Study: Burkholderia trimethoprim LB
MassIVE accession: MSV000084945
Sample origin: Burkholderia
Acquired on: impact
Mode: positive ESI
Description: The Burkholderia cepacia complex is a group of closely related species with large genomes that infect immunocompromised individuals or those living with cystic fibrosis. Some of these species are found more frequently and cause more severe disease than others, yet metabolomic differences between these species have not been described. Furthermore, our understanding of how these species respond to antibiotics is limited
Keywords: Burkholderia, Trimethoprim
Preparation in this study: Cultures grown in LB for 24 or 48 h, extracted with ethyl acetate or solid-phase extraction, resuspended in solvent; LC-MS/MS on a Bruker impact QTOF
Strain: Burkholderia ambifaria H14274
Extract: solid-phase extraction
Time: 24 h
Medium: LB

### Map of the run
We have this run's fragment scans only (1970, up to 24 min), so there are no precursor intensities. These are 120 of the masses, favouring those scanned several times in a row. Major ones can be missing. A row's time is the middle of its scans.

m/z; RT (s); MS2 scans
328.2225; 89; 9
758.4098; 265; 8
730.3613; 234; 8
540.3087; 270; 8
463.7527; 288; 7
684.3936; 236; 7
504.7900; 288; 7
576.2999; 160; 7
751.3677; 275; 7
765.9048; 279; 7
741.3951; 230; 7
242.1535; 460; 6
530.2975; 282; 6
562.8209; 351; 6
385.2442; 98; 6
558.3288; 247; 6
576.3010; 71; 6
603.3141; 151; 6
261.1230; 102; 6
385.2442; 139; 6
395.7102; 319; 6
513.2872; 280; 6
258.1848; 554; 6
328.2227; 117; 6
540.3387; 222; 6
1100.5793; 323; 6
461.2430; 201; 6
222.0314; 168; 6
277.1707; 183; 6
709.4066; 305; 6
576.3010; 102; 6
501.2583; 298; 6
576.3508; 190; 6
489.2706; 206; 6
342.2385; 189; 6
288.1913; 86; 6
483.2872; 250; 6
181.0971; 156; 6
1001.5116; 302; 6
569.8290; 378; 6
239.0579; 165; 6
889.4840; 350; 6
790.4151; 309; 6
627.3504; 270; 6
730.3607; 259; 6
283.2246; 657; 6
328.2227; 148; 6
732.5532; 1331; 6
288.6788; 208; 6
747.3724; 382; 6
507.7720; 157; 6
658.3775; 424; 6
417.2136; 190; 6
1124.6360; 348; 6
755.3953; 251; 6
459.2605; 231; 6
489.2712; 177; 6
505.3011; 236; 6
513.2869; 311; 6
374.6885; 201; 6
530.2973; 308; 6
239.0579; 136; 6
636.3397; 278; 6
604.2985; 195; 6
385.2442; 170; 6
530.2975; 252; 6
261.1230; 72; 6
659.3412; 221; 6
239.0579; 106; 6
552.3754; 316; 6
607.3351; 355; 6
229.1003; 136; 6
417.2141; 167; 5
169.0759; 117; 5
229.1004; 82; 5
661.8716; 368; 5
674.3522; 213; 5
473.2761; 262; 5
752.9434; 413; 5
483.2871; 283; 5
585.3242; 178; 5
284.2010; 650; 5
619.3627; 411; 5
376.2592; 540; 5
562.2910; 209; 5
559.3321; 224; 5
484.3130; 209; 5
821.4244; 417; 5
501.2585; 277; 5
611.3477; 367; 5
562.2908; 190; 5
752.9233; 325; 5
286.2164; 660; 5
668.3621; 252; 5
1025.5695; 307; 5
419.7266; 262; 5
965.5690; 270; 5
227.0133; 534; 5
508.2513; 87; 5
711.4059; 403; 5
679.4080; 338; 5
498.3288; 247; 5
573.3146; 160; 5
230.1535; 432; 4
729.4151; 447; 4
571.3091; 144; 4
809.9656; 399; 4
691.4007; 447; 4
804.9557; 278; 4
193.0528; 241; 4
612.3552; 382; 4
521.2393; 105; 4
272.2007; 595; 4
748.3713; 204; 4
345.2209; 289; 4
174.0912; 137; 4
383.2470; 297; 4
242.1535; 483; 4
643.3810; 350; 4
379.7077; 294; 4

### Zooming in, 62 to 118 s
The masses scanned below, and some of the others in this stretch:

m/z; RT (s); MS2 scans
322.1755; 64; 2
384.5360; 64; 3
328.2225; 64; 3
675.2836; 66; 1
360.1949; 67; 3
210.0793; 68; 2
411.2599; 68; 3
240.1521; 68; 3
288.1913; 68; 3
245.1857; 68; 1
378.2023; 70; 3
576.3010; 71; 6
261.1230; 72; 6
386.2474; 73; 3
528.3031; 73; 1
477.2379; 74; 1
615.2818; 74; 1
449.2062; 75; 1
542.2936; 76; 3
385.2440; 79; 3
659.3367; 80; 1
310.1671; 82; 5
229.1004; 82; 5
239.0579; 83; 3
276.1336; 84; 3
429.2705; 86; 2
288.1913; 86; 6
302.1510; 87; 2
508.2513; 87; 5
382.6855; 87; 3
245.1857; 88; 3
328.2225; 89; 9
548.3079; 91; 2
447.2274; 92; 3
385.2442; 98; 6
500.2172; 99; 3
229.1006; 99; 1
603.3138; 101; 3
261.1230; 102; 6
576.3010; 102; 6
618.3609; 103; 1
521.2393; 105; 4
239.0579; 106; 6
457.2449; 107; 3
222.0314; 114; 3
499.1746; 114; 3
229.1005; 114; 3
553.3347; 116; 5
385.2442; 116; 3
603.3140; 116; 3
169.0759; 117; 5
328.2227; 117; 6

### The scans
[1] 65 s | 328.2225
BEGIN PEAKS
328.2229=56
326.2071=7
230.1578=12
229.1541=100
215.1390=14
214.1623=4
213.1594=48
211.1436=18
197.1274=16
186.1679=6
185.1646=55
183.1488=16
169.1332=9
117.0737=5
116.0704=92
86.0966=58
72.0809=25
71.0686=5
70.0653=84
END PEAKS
C16H30N3O4+; most likely C16H29N3O4 as [M+H]+. No structure assigned.
Fragment ions: 70.0653 C4H8N+ | 72.0809 C4H10N+ | 86.0966 C5H12N+ | 116.0704 C5H10NO2+ | 169.1332 C9H17N2O+ | 185.1646 C10H21N2O+ | 211.1436 C11H19N2O2+ | 213.1594 C11H21N2O2+ | 215.1390 C10H19N2O3+ | 229.1541 C11H21N2O3+ (C5H9NO lost) | 328.2229 C16H30N3O4+ (precursor)
Ranked candidates for C16H29N3O4 [M+H]+: 0.14 Ile-Val-Pro, CCC(C)C(N)C(=O)NC(C(=O)N1CCCC1C(=O)O)C(C)C | 0.06 Leu-Val-Pro, CC(C)CC(N)C(=O)NC(C(=O)N1CCCC1C(=O)O)C(C)C | 0.06 Val-Ile-Pro, CCC(C)C(NC(=O)C(N)C(C)C)C(=O)N1CCCC1C(=O)O | 0.74 none of these

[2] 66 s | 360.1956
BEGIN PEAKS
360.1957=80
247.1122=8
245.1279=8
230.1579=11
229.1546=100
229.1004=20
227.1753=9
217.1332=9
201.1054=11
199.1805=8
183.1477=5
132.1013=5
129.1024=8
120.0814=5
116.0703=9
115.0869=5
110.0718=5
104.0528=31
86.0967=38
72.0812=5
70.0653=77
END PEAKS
C16H30N3O4S+; most likely C16H29N3O4S as [M+H]+. No structure assigned.
Fragment ions: 70.0653 C4H8N+ | 72.0812 C4H10N+ | 86.0967 C5H12N+ | 104.0528 C4H10NS+ | 110.0718 C5H8N3+ | 115.0869 C5H11N2O+ | 116.0703 C5H10NO2+ | 120.0814 C8H10N+ | 129.1024 C6H13N2O+ | 132.1013 C6H14NO2+ | 199.1805 C11H23N2O+ | 201.1054 C9H17N2OS+ | 217.1332 C13H17N2O+ | 227.1753 C12H23N2O2+ | 229.1004 C10H17N2O2S+ | 229.1546 C11H21N2O3+ | 245.1279 C14H17N2O2+ | 247.1122 C10H19N2O3S+ | 360.1957 C16H30N3O4S+ (precursor)
Ranked candidates for C16H29N3O4S [M+H]+: 0.20 Met-Pro-Leu, CSCCC(N)C(=O)N1CCCC1C(=O)NC(CC(C)C)C(=O)O | 0.17 Met-Pro-Ile, CCC(C)C(NC(=O)C1CCCN1C(=O)C(N)CCSC)C(=O)O | 0.63 none of these

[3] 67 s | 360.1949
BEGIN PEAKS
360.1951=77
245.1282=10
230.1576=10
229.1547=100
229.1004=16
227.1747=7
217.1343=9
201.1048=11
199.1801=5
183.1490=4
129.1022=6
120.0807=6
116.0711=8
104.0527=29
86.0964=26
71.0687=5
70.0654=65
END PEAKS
C16H30N3O4S+; most likely C16H29N3O4S as [M+H]+. No structure assigned.
Fragment ions: 70.0654 C4H8N+ | 86.0964 C5H12N+ | 104.0527 C4H10NS+ | 116.0711 C5H10NO2+ | 120.0807 C8H10N+ | 129.1022 C6H13N2O+ | 199.1801 C11H23N2O+ | 201.1048 C9H17N2OS+ | 217.1343 C13H17N2O+ | 227.1747 C12H23N2O2+ | 229.1004 C10H17N2O2S+ | 229.1547 C11H21N2O3+ | 245.1282 C14H17N2O2+ | 360.1951 C16H30N3O4S+ (precursor)
Ranked candidates for C16H29N3O4S [M+H]+: 0.19 Met-Pro-Ile, CCC(C)C(NC(=O)C1CCCN1C(=O)C(N)CCSC)C(=O)O | 0.08 Met-Pro-Leu, CSCCC(N)C(=O)N1CCCC1C(=O)NC(CC(C)C)C(=O)O | 0.07 Met-Ile-Pro, CCC(C)C(NC(=O)C(N)CCSC)C(=O)N1CCCC1C(=O)O | 0.03 Met-Leu-Pro, CSCCC(N)C(=O)NC(CC(C)C)C(=O)N1CCCC1C(=O)O | 0.63 none of these

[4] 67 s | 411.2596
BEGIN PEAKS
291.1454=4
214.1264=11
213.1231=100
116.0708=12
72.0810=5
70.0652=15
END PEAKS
[M+H]+ of C20H34N4O5; probably CC(C)C(N)C(=O)NC(C(=O)N1CCCC1C(=O)N1CCCC1C(=O)O)C(C)C or a near isomer.
Fragment ions: 70.0652 C4H8N+ | 72.0810 C4H10N+ | 116.0708 C5H10NO2+ | 213.1231 C10H17N2O3+

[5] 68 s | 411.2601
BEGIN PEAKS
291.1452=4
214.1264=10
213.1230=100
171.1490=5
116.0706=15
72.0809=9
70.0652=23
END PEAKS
[M+H]+ of C20H34N4O5; probably CC(C)C(N)C(=O)NC(C(=O)N1CCCC1C(=O)N1CCCC1C(=O)O)C(C)C or a near isomer.
Fragment ions: 70.0652 C4H8N+ | 72.0809 C4H10N+ | 116.0706 C5H10NO2+ | 171.1490 C9H19N2O+ | 213.1230 C10H17N2O3+

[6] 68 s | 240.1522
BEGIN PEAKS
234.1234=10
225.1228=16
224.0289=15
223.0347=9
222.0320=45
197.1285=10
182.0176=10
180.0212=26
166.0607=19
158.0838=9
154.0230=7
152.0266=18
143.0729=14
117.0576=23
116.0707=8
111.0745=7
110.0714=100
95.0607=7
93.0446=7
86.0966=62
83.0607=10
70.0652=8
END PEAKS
Small ions: 110.0714 C5H8N3+, 95.0607 C5H7N2+, 93.0446 C5H5N2+, 86.0966 C5H12N+, 83.0607 C4H7N2+, 70.0652 C4H8N+. Commonly read as 110.0714 (histidine immonium), 86.0966 (leucine or isoleucine immonium), though other structures fit.

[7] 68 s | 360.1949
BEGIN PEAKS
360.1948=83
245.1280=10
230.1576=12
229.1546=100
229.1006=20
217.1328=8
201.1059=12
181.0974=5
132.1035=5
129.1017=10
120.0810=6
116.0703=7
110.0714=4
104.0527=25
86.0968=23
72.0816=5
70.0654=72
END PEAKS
C16H30N3O4S+; most likely C16H29N3O4S as [M+H]+. No structure assigned.
Fragment ions: 70.0654 C4H8N+ | 72.0816 C4H10N+ | 86.0968 C5H12N+ | 104.0527 C4H10NS+ | 110.0714 C5H8N3+ | 116.0703 C5H10NO2+ | 120.0810 C8H10N+ | 129.1017 C6H13N2O+ | 181.0974 C9H13N2O2+ | 201.1059 C9H17N2OS+ | 217.1328 C13H17N2O+ | 229.1006 C10H17N2O2S+ | 229.1546 C11H21N2O3+ | 245.1280 C14H17N2O2+ | 360.1948 C16H30N3O4S+ (precursor)
Ranked candidates for C16H29N3O4S [M+H]+: 0.20 Met-Pro-Leu, CSCCC(N)C(=O)N1CCCC1C(=O)NC(CC(C)C)C(=O)O | 0.17 Met-Pro-Ile, CCC(C)C(NC(=O)C1CCCN1C(=O)C(N)CCSC)C(=O)O | 0.63 none of these

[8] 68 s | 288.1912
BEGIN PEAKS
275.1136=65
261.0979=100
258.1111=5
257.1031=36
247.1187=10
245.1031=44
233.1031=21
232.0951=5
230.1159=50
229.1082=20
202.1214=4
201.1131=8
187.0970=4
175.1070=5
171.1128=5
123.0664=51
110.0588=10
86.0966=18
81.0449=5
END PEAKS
Ion formula probably C13H26N3O4+. Much of the strong signal is not assigned to this ion.

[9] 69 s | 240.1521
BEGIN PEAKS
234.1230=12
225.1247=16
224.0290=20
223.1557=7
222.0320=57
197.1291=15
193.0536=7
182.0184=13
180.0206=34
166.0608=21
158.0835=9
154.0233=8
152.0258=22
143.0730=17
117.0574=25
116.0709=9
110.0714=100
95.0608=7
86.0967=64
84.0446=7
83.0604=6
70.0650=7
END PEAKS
Small ions: 110.0714 C5H8N3+, 95.0608 C5H7N2+, 86.0967 C5H12N+, 83.0604 C4H7N2+, 70.0650 C4H8N+. Commonly read as 110.0714 (histidine immonium), 86.0967 (leucine or isoleucine immonium), though other structures fit.

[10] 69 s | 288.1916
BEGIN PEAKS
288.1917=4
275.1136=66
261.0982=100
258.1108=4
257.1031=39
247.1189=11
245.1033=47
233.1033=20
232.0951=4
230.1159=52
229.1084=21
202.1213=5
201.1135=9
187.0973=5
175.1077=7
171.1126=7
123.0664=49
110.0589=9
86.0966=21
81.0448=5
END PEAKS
Ion formula probably C13H26N3O4+. Much of the strong signal is not assigned to this ion.

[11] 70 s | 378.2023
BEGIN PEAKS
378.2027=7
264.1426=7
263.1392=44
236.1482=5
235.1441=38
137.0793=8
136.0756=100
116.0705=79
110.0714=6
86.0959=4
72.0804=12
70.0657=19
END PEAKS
C19H28N3O5+; most likely C19H27N3O5 as [M+H]+. No structure assigned.
Fragment ions: 70.0657 C4H8N+ | 72.0804 C4H10N+ | 86.0959 C5H12N+ | 110.0714 C5H8N3+ | 116.0705 C5H10NO2+ | 136.0756 C8H10NO+ | 235.1441 C13H19N2O2+ | 263.1392 C14H19N2O3+ | 378.2027 C19H28N3O5+ (precursor)
Ranked candidates for C19H27N3O5 [M+H]+: 0.27 Val-Tyr-Pro, CC(C)C(N)C(=O)NC(Cc1ccc(O)cc1)C(=O)N1CCCC1C(=O)O | 0.20 Tyr-Val-Pro, CC(C)C(NC(=O)C(N)Cc1ccc(O)cc1)C(=O)N1CCCC1C(=O)O | 0.53 none of these

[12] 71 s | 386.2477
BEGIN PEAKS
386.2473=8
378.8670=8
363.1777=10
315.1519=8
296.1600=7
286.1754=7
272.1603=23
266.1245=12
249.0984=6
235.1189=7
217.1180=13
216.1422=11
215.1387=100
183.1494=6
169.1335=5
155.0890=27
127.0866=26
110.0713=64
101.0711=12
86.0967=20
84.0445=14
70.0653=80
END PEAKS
Small ions: 169.1335 C9H17N2O+, 127.0866 C6H11N2O+, 110.0713 C5H8N3+, 101.0711 C4H9N2O+, 86.0967 C5H12N+, 84.0445 C4H6NO+, 70.0653 C4H8N+. Commonly read as 110.0713 (histidine immonium), 86.0967 (leucine or isoleucine immonium), 70.0653 (proline immonium), though other structures fit.

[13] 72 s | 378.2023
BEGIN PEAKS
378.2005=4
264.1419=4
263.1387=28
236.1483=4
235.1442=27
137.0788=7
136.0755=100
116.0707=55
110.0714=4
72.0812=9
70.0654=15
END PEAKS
C19H28N3O5+; most likely C19H27N3O5 as [M+H]+. No structure assigned. Likely class: Carboxylic acids and derivatives.
Fragment ions: 70.0654 C4H8N+ | 72.0812 C4H10N+ | 110.0714 C5H8N3+ | 116.0707 C5H10NO2+ | 136.0755 C8H10NO+ | 235.1442 C13H19N2O2+ | 263.1387 C14H19N2O3+ | 378.2005 C19H28N3O5+ (precursor)
Ranked candidates for C19H27N3O5 [M+H]+: 0.27 Val-Tyr-Pro, CC(C)C(N)C(=O)NC(Cc1ccc(O)cc1)C(=O)N1CCCC1C(=O)O | 0.20 Tyr-Val-Pro, CC(C)C(NC(=O)C(N)Cc1ccc(O)cc1)C(=O)N1CCCC1C(=O)O | 0.53 none of these

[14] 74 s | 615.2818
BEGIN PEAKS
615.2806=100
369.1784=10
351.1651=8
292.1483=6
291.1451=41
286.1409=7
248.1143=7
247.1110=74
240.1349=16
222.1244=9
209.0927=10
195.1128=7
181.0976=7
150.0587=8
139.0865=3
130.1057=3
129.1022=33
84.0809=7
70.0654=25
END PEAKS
C26H43N6O9S+; most likely C26H42N6O9S as [M+H]+. No structure assigned. A better scan would help confirm this.
Fragment ions: 70.0654 C4H8N+ | 84.0809 C5H10N+ | 129.1022 C6H13N2O+ | 139.0865 C7H11N2O+ | 150.0587 C5H12NO2S+ | 181.0976 C9H13N2O2+ | 195.1128 C10H15N2O2+ | 209.0927 C10H13N2O3+ | 222.1244 C11H16N3O2+ | 240.1349 C11H18N3O3+ | 615.2806 C26H43N6O9S+ (precursor)
Ranked candidates for C26H42N6O9S [M+H]+: 0.17 CSCCC(NC(=O)C1CCCN1C(=O)C(CCC(=O)O)NC(=O)C(CCCCN)NC(=O)C1CCC(=O)N1)C(=O)O (in silico) | 0.83 none of these

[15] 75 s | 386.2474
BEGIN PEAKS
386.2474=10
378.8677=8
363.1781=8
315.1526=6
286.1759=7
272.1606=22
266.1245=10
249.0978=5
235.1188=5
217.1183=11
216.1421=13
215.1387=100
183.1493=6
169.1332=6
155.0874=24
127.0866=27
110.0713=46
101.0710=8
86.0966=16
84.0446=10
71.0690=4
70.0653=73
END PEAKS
Small ions: 127.0866 C6H11N2O+, 110.0713 C5H8N3+, 101.0710 C4H9N2O+, 86.0966 C5H12N+, 84.0446 C4H6NO+, 70.0653 C4H8N+. Commonly read as 110.0713 (histidine immonium), 86.0966 (leucine or isoleucine immonium), 70.0653 (proline immonium), though other structures fit.

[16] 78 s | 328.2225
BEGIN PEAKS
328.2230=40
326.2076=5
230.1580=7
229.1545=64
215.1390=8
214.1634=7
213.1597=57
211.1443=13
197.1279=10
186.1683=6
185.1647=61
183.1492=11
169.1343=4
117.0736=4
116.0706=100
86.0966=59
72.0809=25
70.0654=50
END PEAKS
C16H30N3O4+; most likely C16H29N3O4 as [M+H]+. No structure assigned. Likely class: Carboxylic acids and derivatives.
Fragment ions: 70.0654 C4H8N+ | 72.0809 C4H10N+ | 86.0966 C5H12N+ | 116.0706 C5H10NO2+ | 169.1343 C9H17N2O+ | 185.1647 C10H21N2O+ | 197.1279 C10H17N2O2+ | 211.1443 C11H19N2O2+ | 213.1597 C11H21N2O2+ | 215.1390 C10H19N2O3+ | 229.1545 C11H21N2O3+ (C5H9NO lost) | 328.2230 C16H30N3O4+ (precursor)
Ranked candidates for C16H29N3O4 [M+H]+: 0.14 Ile-Val-Pro, CCC(C)C(N)C(=O)NC(C(=O)N1CCCC1C(=O)O)C(C)C | 0.06 Leu-Val-Pro, CC(C)CC(N)C(=O)NC(C(=O)N1CCCC1C(=O)O)C(C)C | 0.06 Val-Ile-Pro, CCC(C)C(NC(=O)C(N)C(C)C)C(=O)N1CCCC1C(=O)O | 0.74 none of these

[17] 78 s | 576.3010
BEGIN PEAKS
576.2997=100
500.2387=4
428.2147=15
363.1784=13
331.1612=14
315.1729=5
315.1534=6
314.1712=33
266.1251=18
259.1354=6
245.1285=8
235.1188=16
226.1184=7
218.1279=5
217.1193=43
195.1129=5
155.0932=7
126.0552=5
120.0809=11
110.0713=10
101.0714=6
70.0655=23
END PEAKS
Ion formula probably C23H42N7O10+. The call may need more than this one scan.
Fragment ions: 70.0655 C4H8N+ | 101.0714 C4H9N2O+ | 110.0713 C5H8N3+ | 120.0809 C8H10N+ | 126.0552 C6H8NO2+ | 155.0932 C6H11N4O+ | 195.1129 C10H15N2O2+ | 226.1184 C10H16N3O3+ | 235.1188 C11H15N4O2+ | 245.1285 C14H17N2O2+ | 266.1251 C11H16N5O3+ | 363.1784 C18H25N3O5+• | 428.2147 C18H30N5O7+ | 576.2997 C23H42N7O10+ (precursor)

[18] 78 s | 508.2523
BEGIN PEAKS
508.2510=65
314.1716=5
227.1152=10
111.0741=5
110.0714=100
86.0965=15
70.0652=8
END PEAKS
C22H34N7O7+; most likely C22H33N7O7 as [M+H]+. No structure assigned. A better scan would help confirm this.
Fragment ions: 70.0652 C4H8N+ | 86.0965 C5H12N+ | 110.0714 C5H8N3+ | 227.1152 C11H17NO4+• | 508.2510 C22H34N7O7+ (precursor)
Ranked candidates for C22H33N7O7 [M+H]+: 0.17 CCC(C)C(NC(=O)CNC(=O)C1CCC(=O)N1)C(=O)NC(Cc1cnc[nH]1)C(=O)NC(C)C(=O)O (in silico) | 0.83 none of these

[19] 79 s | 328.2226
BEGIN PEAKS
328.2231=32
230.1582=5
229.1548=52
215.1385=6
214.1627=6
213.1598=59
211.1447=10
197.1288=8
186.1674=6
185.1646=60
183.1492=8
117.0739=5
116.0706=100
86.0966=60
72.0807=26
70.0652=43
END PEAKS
C16H30N3O4+; most likely C16H29N3O4 as [M+H]+. No structure assigned.
Fragment ions: 70.0652 C4H8N+ | 72.0807 C4H10N+ | 86.0966 C5H12N+ | 116.0706 C5H10NO2+ | 185.1646 C10H21N2O+ | 197.1288 C10H17N2O2+ | 211.1447 C11H19N2O2+ | 213.1598 C11H21N2O2+ | 215.1385 C10H19N2O3+ | 229.1548 C11H21N2O3+ (C5H9NO lost) | 328.2231 C16H30N3O4+ (precursor)
Ranked candidates for C16H29N3O4 [M+H]+: 0.10 Ile-Val-Pro, CCC(C)C(N)C(=O)NC(C(=O)N1CCCC1C(=O)O)C(C)C | 0.08 Val-Ile-Pro, CCC(C)C(NC(=O)C(N)C(C)C)C(=O)N1CCCC1C(=O)O | 0.06 Leu-Val-Pro, CC(C)CC(N)C(=O)NC(C(=O)N1CCCC1C(=O)O)C(C)C | 0.04 Val-Leu-Pro, CC(C)CC(NC(=O)C(N)C(C)C)C(=O)N1CCCC1C(=O)O | 0.72 none of these

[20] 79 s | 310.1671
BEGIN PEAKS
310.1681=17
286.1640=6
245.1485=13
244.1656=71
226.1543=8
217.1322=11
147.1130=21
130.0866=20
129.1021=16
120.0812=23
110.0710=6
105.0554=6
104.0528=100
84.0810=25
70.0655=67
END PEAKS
Composition C17H20N5O+; not identified further. Possibly formed in the source. Much of the strong signal is not assigned to this ion.

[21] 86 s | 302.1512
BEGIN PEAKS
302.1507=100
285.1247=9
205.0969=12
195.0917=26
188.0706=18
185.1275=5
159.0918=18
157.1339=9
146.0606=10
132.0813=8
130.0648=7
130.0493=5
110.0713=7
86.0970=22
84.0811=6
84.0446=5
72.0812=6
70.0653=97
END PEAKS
[M+H]+ of C16H19N3O3; a weak lead is prolyltryptophan, O=C(O)C(Cc1c[nH]c2ccccc12)NC(=O)C1CCCN1 or something close to it.
Fragment ions: 70.0653 C4H8N+ | 72.0812 C4H10N+ | 84.0446 C4H6NO+ | 84.0811 C5H10N+ | 86.0970 C5H12N+ | 110.0713 C5H8N3+ | 130.0493 C5H8NO3+ | 130.0648 C9H8N+ | 132.0813 C9H10N+ | 146.0606 C9H8NO+ | 159.0918 C10H11N2+ | 188.0706 C11H10NO2+ | 195.0917 C13H11N2+ | 205.0969 C11H13N2O2+ (C5H7NO lost) | 302.1507 C16H20N3O3+ (precursor)

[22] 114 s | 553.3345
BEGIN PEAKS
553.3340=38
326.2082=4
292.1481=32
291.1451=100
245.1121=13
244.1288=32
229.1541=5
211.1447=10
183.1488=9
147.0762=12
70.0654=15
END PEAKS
C26H45N6O7+; most likely C26H44N6O7 as [M+H]+. No structure assigned.
Fragment ions: 70.0654 C4H8N+ | 147.0762 C5H11N2O3+ | 211.1447 C11H19N2O2+ | 229.1541 C11H21N2O3+ | 244.1288 C10H18N3O4+ | 245.1121 C8H15N5O4+• | 326.2082 C16H28N3O4+ | 553.3340 C26H45N6O7+ (precursor)
Ranked candidates for C26H44N6O7 [M+H]+: 0.29 CC(C)CC(N)C(=O)N1CCCC1C(=O)NC(C(=O)N1CCCC1C(=O)NC(CCC(N)=O)C(=O)O)C(C)C | 0.04 CCC(C)C(N)C(=O)N1CCCC1C(=O)NC(C(=O)N1CCCC1C(=O)NC(CCC(N)=O)C(=O)O)C(C)C (in silico) | 0.67 none of these

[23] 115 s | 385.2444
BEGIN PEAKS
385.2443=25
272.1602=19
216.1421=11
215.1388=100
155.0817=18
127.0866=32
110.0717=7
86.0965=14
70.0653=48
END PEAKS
C18H33N4O5+; most likely C18H32N4O5 as [M+H]+. No structure assigned.
Fragment ions: 70.0653 C4H8N+ | 86.0965 C5H12N+ | 110.0717 C5H8N3+ | 127.0866 C6H11N2O+ | 155.0817 C7H11N2O2+ | 215.1388 C10H19N2O3+ | 272.1602 C12H22N3O4+ | 385.2443 C18H33N4O5+ (precursor)
Ranked candidates for C18H32N4O5 [M+H]+: 0.11 CC(C)CC(N)C(=O)NCC(=O)N1CCCC1C(=O)NC(C(=O)O)C(C)C (in silico) | 0.09 CCC(C)C(N)C(=O)NCC(=O)N1CCCC1C(=O)NC(C(=O)O)C(C)C (in silico) | 0.80 none of these

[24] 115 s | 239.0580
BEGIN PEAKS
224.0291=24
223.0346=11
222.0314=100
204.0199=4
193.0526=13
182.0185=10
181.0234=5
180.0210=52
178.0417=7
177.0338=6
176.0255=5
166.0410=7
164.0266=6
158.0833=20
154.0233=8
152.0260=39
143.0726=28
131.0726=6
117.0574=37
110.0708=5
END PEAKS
C11H12ClN2O2+; most likely C11H11ClN2O2 as [M+H]+. No structure assigned.
Fragment ions: 117.0574 C8H7N+• | 143.0726 C10H9N+• | 152.0260 C8H7ClN+ (C3H5NO2 lost) | 158.0833 C10H10N2+• | 164.0266 C9H7ClN+ (C2H5NO2 lost) | 166.0410 C9H9ClN+ (C2H3NO2 lost) | 176.0255 C10H7ClN+ (CH5NO2 lost) | 178.0417 C10H9ClN+ (CH3NO2 lost) | 180.0210 C9H7ClNO+ (C2H5NO lost) | 193.0526 C10H10ClN2+ (CH2O2 lost) | 222.0314 C11H9ClNO2+ (NH3 lost)
Ranked candidates for C11H11ClN2O2 [M+H]+: 0.15 NC(Cc1c[nH]c2c(Cl)cccc12)C(=O)O | 0.10 NC(Cc1c[nH]c2cc(Cl)ccc12)C(=O)O | 0.04 5-chloro-dl-tryptophan, NC(Cc1c[nH]c2ccc(Cl)cc12)C(=O)O | 0.03 2-amino-3-(4-chloro-1H-indol-3-yl)propanoic acid, NC(Cc1c[nH]c2cccc(Cl)c12)C(=O)O | 0.68 none of these

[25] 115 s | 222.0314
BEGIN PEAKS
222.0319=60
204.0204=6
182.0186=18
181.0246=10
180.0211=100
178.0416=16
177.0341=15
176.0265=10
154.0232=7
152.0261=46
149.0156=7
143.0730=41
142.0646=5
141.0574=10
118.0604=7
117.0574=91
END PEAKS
Level 3: related to the [M+H-H2O]+ ion of Indolelactic acid, O=C(O)C(O)Cc1c[nH]c2ccccc12, with +Cl -H (+33.9610 Da). That gives C11H9ClNO2+. The scaffold is a hypothesis.
Fragment ions: 117.0574 C8H7N+• | 142.0646 C10H8N+ (CHClO2 lost) | 143.0730 C10H9N+• | 149.0156 C9H6Cl+ (C2H3NO2 lost) | 152.0261 C8H7ClN+ (C3H2O2 lost) | 176.0265 C10H7ClN+ (CH2O2 lost) | 177.0341 C10H8ClN+• | 178.0416 C10H9ClN+ (CO2 lost) | 180.0211 C9H7ClNO+ (C2H2O lost) | 204.0204 C11H7ClNO+ (H2O lost) | 222.0319 C11H9ClNO2+ (precursor)

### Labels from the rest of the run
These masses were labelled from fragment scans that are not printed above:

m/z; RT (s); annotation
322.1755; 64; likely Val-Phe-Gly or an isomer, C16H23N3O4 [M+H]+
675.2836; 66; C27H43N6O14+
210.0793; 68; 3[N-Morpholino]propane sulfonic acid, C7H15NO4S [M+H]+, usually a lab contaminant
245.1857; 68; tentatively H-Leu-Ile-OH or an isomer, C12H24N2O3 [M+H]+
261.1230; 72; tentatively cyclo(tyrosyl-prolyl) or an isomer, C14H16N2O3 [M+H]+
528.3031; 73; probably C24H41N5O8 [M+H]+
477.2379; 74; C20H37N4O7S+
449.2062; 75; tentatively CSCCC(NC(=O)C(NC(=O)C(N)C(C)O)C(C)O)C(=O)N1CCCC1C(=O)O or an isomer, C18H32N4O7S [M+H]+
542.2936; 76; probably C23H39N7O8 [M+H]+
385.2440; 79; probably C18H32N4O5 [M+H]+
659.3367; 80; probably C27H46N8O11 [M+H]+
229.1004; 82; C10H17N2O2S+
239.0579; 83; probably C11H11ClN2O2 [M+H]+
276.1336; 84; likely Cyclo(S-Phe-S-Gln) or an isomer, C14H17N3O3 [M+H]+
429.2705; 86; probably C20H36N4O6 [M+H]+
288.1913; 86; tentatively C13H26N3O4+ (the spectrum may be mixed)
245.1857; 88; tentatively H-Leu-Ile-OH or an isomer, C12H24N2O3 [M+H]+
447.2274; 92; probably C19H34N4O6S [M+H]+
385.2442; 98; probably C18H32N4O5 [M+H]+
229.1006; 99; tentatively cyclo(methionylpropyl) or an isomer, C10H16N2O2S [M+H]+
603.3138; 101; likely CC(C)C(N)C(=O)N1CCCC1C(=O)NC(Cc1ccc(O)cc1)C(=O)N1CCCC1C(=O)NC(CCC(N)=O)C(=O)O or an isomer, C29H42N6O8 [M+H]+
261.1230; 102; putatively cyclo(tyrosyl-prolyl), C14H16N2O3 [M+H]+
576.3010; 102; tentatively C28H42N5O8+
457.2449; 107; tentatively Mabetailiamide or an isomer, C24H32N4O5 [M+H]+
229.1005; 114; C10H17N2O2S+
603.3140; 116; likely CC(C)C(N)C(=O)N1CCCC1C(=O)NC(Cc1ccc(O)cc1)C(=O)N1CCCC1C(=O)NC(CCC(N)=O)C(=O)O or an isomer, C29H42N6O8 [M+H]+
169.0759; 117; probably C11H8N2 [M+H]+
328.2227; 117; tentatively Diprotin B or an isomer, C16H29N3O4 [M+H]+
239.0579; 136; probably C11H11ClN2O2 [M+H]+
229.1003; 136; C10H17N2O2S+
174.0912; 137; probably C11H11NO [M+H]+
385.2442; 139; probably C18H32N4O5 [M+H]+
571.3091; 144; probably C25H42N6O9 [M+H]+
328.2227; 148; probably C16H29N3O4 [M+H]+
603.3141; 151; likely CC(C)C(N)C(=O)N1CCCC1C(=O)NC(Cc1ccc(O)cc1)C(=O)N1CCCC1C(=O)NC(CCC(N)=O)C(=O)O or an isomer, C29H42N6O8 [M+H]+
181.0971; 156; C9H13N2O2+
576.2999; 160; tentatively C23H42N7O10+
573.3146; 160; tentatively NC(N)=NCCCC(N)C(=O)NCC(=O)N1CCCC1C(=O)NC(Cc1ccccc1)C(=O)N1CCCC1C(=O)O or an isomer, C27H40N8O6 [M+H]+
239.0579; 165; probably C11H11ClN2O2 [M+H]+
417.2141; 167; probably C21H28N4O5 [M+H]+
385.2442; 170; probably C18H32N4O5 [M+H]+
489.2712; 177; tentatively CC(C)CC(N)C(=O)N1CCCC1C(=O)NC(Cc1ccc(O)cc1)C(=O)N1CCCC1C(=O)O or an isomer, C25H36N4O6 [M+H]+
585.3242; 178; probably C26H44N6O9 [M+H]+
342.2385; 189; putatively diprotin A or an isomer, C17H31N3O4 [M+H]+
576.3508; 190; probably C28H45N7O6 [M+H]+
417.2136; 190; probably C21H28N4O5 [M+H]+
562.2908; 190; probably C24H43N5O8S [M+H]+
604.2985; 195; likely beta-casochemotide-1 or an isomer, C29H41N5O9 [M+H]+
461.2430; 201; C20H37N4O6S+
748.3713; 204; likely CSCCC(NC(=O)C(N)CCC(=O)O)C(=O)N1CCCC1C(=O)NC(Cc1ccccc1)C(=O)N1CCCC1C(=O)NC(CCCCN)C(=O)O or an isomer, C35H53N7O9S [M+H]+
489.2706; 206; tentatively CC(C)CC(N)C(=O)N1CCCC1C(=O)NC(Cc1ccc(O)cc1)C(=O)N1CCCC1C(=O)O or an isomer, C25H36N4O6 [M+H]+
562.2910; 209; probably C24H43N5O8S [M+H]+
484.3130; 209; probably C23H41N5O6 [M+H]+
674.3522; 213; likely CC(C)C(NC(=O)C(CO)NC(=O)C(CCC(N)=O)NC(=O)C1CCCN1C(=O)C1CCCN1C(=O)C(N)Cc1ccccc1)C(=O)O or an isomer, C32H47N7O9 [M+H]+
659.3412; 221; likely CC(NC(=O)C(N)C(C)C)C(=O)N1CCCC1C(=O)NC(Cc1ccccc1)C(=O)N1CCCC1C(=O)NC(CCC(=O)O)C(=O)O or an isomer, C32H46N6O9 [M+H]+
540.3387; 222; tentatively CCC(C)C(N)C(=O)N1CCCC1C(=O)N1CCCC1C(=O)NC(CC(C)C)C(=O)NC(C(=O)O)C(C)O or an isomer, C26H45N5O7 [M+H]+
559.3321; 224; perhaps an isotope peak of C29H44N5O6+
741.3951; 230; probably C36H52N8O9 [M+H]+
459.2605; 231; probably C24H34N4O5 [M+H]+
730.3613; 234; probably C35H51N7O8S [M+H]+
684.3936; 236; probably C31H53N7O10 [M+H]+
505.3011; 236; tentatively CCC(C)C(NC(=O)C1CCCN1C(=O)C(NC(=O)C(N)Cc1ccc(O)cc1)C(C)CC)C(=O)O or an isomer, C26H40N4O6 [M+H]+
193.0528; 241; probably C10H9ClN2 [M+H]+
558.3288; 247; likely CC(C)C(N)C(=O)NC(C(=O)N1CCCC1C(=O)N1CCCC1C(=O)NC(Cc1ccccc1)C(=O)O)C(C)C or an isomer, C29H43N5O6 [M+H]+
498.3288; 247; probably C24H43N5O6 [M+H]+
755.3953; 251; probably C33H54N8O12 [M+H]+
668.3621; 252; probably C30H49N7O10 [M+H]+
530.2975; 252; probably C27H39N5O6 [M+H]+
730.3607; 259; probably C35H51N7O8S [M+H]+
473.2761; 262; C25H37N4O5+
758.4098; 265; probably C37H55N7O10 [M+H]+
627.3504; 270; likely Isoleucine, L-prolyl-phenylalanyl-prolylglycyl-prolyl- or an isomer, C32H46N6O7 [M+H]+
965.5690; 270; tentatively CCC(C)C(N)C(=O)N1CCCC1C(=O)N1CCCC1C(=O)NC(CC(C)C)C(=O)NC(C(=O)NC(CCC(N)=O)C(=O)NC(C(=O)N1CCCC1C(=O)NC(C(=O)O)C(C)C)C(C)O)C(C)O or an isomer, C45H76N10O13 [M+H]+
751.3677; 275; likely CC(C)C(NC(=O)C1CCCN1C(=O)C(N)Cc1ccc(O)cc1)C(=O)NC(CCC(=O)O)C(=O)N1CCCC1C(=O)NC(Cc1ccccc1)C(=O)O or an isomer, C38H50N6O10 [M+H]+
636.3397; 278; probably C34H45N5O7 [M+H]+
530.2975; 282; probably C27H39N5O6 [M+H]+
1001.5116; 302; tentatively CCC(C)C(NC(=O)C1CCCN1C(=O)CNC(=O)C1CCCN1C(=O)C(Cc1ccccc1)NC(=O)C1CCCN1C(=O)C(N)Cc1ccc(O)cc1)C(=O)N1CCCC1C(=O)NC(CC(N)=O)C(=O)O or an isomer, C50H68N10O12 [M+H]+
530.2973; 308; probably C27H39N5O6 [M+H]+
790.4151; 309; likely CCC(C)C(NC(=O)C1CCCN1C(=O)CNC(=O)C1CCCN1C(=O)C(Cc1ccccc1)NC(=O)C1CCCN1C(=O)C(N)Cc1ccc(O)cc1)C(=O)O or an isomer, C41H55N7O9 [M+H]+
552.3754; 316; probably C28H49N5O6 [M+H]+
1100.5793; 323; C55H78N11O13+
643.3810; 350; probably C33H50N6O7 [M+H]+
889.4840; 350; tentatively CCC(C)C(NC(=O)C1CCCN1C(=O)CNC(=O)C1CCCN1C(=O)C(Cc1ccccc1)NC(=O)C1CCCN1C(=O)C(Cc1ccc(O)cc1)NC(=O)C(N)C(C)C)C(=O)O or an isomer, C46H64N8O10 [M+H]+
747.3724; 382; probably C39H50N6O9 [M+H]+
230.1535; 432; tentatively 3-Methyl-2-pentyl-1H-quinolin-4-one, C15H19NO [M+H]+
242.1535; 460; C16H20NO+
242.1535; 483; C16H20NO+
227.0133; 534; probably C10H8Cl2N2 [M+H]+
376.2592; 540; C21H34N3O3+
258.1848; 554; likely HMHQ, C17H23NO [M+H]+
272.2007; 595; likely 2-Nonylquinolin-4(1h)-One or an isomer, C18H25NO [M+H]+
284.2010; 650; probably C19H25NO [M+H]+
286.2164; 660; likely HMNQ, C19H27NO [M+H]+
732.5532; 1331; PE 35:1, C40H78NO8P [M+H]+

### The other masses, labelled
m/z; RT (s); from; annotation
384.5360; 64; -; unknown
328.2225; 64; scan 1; probably C16H29N3O4 [M+H]+
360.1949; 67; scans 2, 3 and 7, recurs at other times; probably C16H29N3O4S [M+H]+ (perhaps background, or a peak's tail)
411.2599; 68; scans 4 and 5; likely CC(C)C(N)C(=O)NC(C(=O)N1CCCC1C(=O)N1CCCC1C(=O)O)C(C)C or an isomer, C20H34N4O5 [M+H]+
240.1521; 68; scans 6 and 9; unknown
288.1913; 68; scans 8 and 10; tentatively C13H26N3O4+ (the spectrum may be mixed)
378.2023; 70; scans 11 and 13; probably C19H27N3O5 [M+H]+
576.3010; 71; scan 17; tentatively C23H42N7O10+
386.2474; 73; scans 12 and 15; unknown
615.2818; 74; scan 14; probably C26H42N6O9S [M+H]+
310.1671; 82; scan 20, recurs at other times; probably C17H20N5O+ (the spectrum may be mixed) (perhaps background, or a peak's tail)
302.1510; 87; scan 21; tentatively prolyltryptophan or an isomer, C16H19N3O3 [M+H]+
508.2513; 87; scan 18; probably C22H33N7O7 [M+H]+
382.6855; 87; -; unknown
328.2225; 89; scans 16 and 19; probably C16H29N3O4 [M+H]+
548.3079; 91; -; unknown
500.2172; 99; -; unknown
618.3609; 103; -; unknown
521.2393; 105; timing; probably [2M+H]+ of the molecule that gives 261.1230 (putatively cyclo(tyrosyl-prolyl))
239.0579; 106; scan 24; probably C11H11ClN2O2 [M+H]+
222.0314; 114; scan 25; C11H9ClNO2+
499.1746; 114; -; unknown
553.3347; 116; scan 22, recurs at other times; probably C26H44N6O7 [M+H]+ (perhaps background, or a peak's tail)
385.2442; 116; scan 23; probably C18H32N4O5 [M+H]+
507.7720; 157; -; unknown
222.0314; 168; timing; probably [M+H-NH3]+ of the molecule that gives 239.0579 (C11H11ClN2O2)
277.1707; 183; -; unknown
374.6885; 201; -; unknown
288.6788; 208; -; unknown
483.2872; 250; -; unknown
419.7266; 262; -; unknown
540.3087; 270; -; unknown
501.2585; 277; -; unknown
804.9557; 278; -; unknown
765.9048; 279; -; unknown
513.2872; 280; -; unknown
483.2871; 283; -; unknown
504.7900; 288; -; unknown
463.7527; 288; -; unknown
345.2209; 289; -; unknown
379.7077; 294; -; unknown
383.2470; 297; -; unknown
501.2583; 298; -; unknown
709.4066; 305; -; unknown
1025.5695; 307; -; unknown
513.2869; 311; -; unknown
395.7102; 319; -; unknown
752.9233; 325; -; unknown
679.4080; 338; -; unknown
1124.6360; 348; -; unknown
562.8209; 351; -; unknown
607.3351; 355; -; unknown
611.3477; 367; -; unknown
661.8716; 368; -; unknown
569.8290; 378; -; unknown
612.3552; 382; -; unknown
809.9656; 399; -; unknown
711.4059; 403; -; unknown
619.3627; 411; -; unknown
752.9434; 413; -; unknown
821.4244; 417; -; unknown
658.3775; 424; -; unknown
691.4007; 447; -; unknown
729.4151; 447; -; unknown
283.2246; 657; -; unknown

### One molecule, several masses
- At 102 s, 2 masses probably come from one molecule, putatively cyclo(tyrosyl-prolyl) (C14H16N2O3): 261.1230 [M+H]+ and 521.2393 [2M+H]+.
- At 165 s, 2 masses probably come from one molecule, C11H11ClN2O2: 239.0579 [M+H]+ and 222.0314 [M+H-NH3]+.